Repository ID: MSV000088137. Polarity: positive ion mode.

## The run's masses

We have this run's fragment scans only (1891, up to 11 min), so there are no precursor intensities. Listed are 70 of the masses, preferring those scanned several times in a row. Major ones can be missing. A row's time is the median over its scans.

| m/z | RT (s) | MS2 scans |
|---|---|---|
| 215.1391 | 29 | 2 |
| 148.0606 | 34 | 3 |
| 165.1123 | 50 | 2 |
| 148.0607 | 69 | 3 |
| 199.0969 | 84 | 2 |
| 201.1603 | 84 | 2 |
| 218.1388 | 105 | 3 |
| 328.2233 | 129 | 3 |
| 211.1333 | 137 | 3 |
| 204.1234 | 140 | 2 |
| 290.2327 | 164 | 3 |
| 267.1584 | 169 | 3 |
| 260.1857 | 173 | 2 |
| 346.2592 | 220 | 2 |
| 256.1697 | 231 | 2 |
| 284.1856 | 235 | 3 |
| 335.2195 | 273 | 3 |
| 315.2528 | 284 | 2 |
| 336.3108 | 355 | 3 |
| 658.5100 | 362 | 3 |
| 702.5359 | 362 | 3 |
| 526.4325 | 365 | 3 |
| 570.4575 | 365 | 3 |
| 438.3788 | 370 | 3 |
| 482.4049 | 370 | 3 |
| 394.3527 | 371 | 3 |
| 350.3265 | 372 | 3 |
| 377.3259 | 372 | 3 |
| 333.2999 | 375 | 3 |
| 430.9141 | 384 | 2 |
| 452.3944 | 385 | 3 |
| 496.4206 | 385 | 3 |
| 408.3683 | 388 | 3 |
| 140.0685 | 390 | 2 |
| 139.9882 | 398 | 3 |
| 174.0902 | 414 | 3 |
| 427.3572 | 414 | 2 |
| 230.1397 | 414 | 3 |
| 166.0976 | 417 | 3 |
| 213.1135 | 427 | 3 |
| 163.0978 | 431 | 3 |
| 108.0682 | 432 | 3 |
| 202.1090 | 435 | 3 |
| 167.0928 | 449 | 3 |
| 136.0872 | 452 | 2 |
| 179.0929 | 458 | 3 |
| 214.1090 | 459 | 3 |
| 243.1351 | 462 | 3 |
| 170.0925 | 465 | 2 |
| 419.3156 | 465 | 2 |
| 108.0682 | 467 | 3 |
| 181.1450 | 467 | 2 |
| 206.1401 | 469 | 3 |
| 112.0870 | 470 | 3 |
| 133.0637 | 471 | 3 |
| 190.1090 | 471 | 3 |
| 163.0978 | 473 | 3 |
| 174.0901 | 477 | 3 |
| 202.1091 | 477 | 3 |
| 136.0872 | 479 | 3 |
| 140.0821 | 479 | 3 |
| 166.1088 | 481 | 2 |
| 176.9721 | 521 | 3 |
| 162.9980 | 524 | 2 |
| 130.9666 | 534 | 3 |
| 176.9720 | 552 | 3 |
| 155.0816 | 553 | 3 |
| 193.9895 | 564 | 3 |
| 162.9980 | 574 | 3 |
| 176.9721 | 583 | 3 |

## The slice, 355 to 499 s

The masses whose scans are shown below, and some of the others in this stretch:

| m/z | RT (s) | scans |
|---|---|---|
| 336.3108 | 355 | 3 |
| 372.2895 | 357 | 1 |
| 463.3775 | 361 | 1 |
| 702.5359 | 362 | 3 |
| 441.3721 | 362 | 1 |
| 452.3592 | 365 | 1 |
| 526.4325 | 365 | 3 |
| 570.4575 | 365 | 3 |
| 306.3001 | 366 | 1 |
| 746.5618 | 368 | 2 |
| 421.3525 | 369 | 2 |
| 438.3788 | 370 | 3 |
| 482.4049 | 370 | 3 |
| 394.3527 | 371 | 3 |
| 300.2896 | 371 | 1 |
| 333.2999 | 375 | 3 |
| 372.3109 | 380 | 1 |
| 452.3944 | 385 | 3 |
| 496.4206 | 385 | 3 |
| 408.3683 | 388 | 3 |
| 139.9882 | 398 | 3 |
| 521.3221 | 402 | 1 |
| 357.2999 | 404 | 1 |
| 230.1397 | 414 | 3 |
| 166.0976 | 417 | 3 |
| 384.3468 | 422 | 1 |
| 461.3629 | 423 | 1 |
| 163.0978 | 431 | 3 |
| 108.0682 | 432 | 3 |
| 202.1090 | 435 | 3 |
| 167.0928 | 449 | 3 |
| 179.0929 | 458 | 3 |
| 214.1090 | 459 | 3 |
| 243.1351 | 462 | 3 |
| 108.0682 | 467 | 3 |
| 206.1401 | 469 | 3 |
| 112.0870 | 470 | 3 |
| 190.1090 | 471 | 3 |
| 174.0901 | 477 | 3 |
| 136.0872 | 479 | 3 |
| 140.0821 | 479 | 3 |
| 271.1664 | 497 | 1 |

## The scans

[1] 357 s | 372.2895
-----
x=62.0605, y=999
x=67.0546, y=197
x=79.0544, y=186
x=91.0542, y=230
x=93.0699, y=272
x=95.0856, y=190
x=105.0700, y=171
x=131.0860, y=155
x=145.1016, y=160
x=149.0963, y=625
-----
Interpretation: [M+H]+ of NAE 22:6, C24H37NO2 (rule-based lipid annotation). Double-bond position and branching are not determined.
Assigned peaks:
- m/z 149.0963 C10H13O+
- m/z 145.1016 C11H13+
- m/z 131.0860 C10H11+
- m/z 105.0700 C8H9+
- m/z 95.0856 C7H11+
- m/z 93.0699 C7H9+
- m/z 91.0542 C7H7+
- m/z 79.0544 C6H7+
- m/z 67.0546 C5H7+
- m/z 62.0605 C2H8NO+

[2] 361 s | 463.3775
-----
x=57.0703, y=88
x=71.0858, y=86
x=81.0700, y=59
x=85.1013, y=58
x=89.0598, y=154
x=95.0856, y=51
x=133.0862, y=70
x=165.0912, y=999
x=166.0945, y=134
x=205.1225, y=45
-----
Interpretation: Composition C29H51O4+; not identified further. Confidence 0.95.
Assigned peaks:
- m/z 205.1225 C13H17O2+
- m/z 165.0912 C10H13O2+
- m/z 95.0856 C7H11+
- m/z 85.1013 C6H13+
- m/z 81.0700 C6H9+
- m/z 71.0858 C5H11+
- m/z 57.0703 C4H9+

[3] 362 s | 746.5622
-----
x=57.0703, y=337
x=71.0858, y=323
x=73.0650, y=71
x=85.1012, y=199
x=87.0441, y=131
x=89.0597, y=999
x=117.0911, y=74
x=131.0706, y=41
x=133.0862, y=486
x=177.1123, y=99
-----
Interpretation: C37H80NO13+; most likely C37H76O13 as [M+NH4]+. No structure assigned. Confidence 0.98. Class: Organooxygen compounds.
Assigned peaks:
- m/z 177.1123 C8H17O4+
- m/z 133.0862 C6H13O3+
- m/z 131.0706 C6H11O3+
- m/z 117.0911 C6H13O2+
- m/z 89.0597 C4H9O2+
- m/z 87.0441 C4H7O2+
- m/z 85.1012 C6H13+
- m/z 73.0650 C4H9O+
- m/z 71.0858 C5H11+
- m/z 57.0703 C4H9+

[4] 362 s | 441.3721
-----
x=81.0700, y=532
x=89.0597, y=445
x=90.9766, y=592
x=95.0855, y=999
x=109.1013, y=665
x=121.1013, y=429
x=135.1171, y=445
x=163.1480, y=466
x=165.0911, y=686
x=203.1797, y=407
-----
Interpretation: Composition C30H49O2+; not identified further. Confidence 1.00. Class: Prenol lipids.
Assigned peaks:
- m/z 203.1797 C15H23+
- m/z 165.0911 C10H13O2+
- m/z 163.1480 C12H19+
- m/z 135.1171 C10H15+
- m/z 121.1013 C9H13+
- m/z 109.1013 C8H13+
- m/z 95.0855 C7H11+
- m/z 81.0700 C6H9+

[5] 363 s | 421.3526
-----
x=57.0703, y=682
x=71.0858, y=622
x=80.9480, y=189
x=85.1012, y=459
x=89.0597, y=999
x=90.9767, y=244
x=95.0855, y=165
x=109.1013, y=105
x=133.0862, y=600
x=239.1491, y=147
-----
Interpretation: C23H49O6+; most likely C23H48O6 as [M+H]+. No structure assigned. Confidence 0.95.
Ranked candidates for C23H48O6 [M+H]+:
- 2-[2-[2-[2-(2-tridecoxyethoxy)ethoxy]ethoxy]ethoxy]ethanol, CCCCCCCCCCCCCOCCOCCOCCOCCOCCO: 48%
- none of these: 52%
Assigned peaks:
- m/z 239.1491 C10H23O6+
- m/z 109.1013 C8H13+
- m/z 95.0855 C7H11+
- m/z 85.1012 C6H13+
- m/z 71.0858 C5H11+
- m/z 57.0703 C4H9+

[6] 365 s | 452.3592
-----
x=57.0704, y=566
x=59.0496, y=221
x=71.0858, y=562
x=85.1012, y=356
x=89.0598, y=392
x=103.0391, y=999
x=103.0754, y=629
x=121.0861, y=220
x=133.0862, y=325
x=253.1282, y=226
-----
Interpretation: C23H50NO7+; most likely C23H46O7 as [M+NH4]+. No structure assigned. Confidence 0.98.
Assigned peaks:
- m/z 253.1282 C10H21O7+
- m/z 133.0862 C6H13O3+
- m/z 121.0861 C5H13O3+
- m/z 103.0754 C5H11O2+
- m/z 103.0391 C4H7O3+
- m/z 89.0598 C4H9O2+
- m/z 85.1012 C6H13+
- m/z 71.0858 C5H11+
- m/z 59.0496 C3H7O+
- m/z 57.0704 C4H9+

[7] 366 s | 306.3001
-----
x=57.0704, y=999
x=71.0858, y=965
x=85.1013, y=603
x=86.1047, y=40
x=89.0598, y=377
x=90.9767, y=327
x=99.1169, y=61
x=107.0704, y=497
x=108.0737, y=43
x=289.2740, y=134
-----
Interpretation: C17H40NO3+; most likely C17H36O3 as [M+NH4]+. No structure assigned. Confidence 0.97.
Ranked candidates for C17H36O3 [M+NH4]+:
- 2-(2-tridecoxyethoxy)ethanol, CCCCCCCCCCCCCOCCOCCO: 16%
- none of these: 84%
Assigned peaks:
- m/z 289.2740 C17H37O3+ (NH3 lost)
- m/z 107.0704 C4H11O3+
- m/z 99.1169 C7H15+
- m/z 85.1013 C6H13+
- m/z 71.0858 C5H11+
- m/z 57.0704 C4H9+

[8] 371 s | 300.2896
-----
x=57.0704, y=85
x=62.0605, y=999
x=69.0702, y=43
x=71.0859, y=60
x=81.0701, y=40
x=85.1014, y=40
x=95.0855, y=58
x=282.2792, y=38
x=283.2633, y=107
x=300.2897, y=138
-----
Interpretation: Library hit: Palmitoylethanolamide; C18H37NO2; [M+H]+; CCCCCCCCCCCCCCCC(=O)NCCO. Chain isomers are possible.
Assigned peaks:
- m/z 300.2897 C18H38NO2+ (precursor)
- m/z 283.2633 C18H35O2+ (NH3 lost)
- m/z 282.2792 C18H36NO+ (H2O lost)
- m/z 95.0855 C7H11+
- m/z 85.1014 C6H13+
- m/z 81.0701 C6H9+
- m/z 71.0859 C5H11+
- m/z 69.0702 C5H9+
- m/z 62.0605 C2H8NO+
- m/z 57.0704 C4H9+

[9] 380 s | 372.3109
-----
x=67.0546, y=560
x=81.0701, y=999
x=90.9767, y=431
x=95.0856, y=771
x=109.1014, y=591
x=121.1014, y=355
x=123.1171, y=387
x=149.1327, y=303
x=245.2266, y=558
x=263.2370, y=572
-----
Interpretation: Tentative: MG 18:2 (C21H38O4, [M+NH4]+).
Assigned peaks:
- m/z 263.2370 C18H31O+
- m/z 245.2266 C18H29+
- m/z 149.1327 C11H17+
- m/z 123.1171 C9H15+
- m/z 121.1014 C9H13+
- m/z 109.1014 C8H13+
- m/z 95.0856 C7H11+
- m/z 81.0701 C6H9+

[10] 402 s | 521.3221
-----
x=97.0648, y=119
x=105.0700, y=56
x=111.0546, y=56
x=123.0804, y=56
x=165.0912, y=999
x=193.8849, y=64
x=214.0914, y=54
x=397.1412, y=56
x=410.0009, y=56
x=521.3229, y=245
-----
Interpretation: Low-mass fragments fit 123.0804 C8H11O+, 105.0700 C8H9+, 97.0648 C6H9O+.

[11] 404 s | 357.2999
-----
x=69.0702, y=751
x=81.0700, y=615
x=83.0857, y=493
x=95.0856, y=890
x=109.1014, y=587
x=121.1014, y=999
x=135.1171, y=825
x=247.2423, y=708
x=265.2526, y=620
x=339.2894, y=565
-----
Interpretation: [M+H]+ of MG 18:1, C21H40O4; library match, given at the level the spectrum supports.
Assigned peaks:
- m/z 339.2894 C21H39O3+ (H2O lost)
- m/z 265.2526 C18H33O+ (C3H8O3 lost)
- m/z 247.2423 C18H31+
- m/z 135.1171 C10H15+
- m/z 121.1014 C9H13+
- m/z 109.1014 C8H13+
- m/z 95.0856 C7H11+
- m/z 83.0857 C6H11+
- m/z 81.0700 C6H9+
- m/z 69.0702 C5H9+

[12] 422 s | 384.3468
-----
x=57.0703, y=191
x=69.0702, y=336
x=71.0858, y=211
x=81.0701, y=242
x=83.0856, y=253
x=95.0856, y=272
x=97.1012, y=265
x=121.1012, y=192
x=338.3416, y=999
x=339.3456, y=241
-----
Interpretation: C23H46NO3+; most likely C23H45NO3 as [M+H]+. No structure assigned. Confidence 0.97.
Ranked candidates for C23H45NO3 [M+H]+:
- 23-amino-23-oxotricosanoic acid, NC(=O)CCCCCCCCCCCCCCCCCCCCCC(=O)O: 24%
- none of these: 76%
Assigned peaks:
- m/z 338.3416 C22H44NO+ (CH2O2 lost)
- m/z 121.1012 C9H13+
- m/z 97.1012 C7H13+
- m/z 95.0856 C7H11+
- m/z 83.0856 C6H11+
- m/z 81.0701 C6H9+
- m/z 71.0858 C5H11+
- m/z 69.0702 C5H9+
- m/z 57.0703 C4H9+

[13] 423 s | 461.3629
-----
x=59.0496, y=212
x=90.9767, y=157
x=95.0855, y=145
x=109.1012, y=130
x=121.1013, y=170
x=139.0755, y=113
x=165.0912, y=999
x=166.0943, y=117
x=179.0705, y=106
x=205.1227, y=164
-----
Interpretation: C29H49O4+; most likely C29H48O4 as [M+H]+. No structure assigned. Confidence 0.90.
Ranked candidates for C29H48O4 [M+H]+:
- 13'-carboxy-alpha-tocopherol, Cc1c(C)c2c(c(C)c1O)CCC(C)(CCCC(C)CCCC(C)CCCC(C)C(=O)O)O2: 45%
- Cc1c(O)cc2c(c1C)OC(C)(CCCC(C)C(CCC(C)CCCC(C)C)C(=O)O)CC2: 6%
- CCCC(Oc1c(C)c(C)c2c(c1C)CCC(C)(CCCC(C)CCCC(C)C)O2)C(=O)O: 6%
- CC(=O)OCCCOc1c(C)c(C)c2c(c1C)CCC(C)(CCCC(C)CCCC(C)C)O2: 4%
- none of these: 39%
Assigned peaks:
- m/z 205.1227 C13H17O2+
- m/z 179.0705 C10H11O3+
- m/z 165.0912 C10H13O2+
- m/z 139.0755 C8H11O2+
- m/z 121.1013 C9H13+
- m/z 109.1012 C8H13+
- m/z 95.0855 C7H11+
- m/z 59.0496 C3H7O+

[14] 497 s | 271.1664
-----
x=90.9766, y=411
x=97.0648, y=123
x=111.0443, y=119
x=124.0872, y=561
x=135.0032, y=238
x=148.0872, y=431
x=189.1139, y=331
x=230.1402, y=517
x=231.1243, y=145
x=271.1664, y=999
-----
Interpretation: Composition C14H19N6+; not identified further. This ion alone may not settle the call. Confidence 0.92.
Assigned peaks:
- m/z 271.1664 C14H19N6+ (precursor)
- m/z 230.1402 C12H16N5+ (C2H3N lost)
- m/z 189.1139 C10H13N4+ (C4H6N2 lost)
- m/z 148.0872 C8H10N3+
- m/z 124.0872 C6H10N3+

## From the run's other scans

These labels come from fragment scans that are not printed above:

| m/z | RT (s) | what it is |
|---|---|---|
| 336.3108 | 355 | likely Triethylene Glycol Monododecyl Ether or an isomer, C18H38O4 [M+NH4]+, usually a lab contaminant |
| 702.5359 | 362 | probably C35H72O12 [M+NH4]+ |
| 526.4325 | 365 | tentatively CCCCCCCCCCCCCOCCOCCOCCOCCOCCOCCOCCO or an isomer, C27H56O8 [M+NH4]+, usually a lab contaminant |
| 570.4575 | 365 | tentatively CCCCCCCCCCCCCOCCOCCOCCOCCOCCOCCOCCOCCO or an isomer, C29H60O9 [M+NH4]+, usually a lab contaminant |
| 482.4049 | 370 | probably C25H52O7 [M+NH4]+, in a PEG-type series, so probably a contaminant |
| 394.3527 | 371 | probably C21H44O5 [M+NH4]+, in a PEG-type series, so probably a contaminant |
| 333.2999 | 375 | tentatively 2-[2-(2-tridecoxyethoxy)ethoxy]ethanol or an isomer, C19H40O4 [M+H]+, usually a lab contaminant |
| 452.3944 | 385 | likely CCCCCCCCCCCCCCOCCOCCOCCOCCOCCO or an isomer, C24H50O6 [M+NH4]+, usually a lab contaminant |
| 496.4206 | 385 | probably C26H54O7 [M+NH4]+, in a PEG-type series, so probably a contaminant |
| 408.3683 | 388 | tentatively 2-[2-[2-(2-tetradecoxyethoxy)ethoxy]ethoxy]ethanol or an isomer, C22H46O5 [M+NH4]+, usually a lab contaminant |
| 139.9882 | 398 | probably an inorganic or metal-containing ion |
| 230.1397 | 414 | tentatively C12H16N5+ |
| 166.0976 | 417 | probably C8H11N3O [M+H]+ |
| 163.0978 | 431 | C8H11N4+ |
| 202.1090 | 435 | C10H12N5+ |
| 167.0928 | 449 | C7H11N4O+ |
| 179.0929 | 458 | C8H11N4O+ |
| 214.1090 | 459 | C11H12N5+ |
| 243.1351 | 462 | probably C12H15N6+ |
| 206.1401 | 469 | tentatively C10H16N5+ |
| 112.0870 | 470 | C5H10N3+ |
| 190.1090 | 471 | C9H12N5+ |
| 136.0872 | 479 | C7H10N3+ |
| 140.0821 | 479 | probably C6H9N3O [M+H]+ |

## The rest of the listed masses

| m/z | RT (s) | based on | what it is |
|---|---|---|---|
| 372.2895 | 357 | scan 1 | NAE 22:6, C24H37NO2 [M+H]+ |
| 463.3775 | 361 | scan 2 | C29H51O4+ |
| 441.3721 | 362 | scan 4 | C30H49O2+ |
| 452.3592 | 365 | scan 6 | probably C23H46O7 [M+NH4]+ |
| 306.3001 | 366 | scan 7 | probably C17H36O3 [M+NH4]+, in a PEG-type series, so probably a contaminant |
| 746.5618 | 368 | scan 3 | probably C37H76O13 [M+NH4]+ |
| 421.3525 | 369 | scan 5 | probably C23H48O6 [M+H]+ |
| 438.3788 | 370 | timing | probably [M+NH4]+ of the molecule that gives 421.3525 (C23H48O6) |
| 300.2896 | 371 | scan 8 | putatively Palmitoylethanolamide or an isomer, C18H37NO2 [M+H]+ |
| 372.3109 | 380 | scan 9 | tentatively MG 18:2 or an isomer, C21H38O4 [M+NH4]+ |
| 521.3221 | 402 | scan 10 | no label |
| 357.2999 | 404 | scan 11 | putatively MG 18:1, C21H40O4 [M+H]+ |
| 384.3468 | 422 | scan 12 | probably C23H45NO3 [M+H]+ |
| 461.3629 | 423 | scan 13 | probably C29H48O4 [M+H]+ |
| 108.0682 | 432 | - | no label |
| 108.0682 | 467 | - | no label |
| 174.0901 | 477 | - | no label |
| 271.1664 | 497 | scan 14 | probably C14H19N6+ |

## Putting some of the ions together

- At 369 s, 2 masses probably come from one molecule, C23H48O6: 421.3525 [M+H]+ and 438.3788 [M+NH4]+.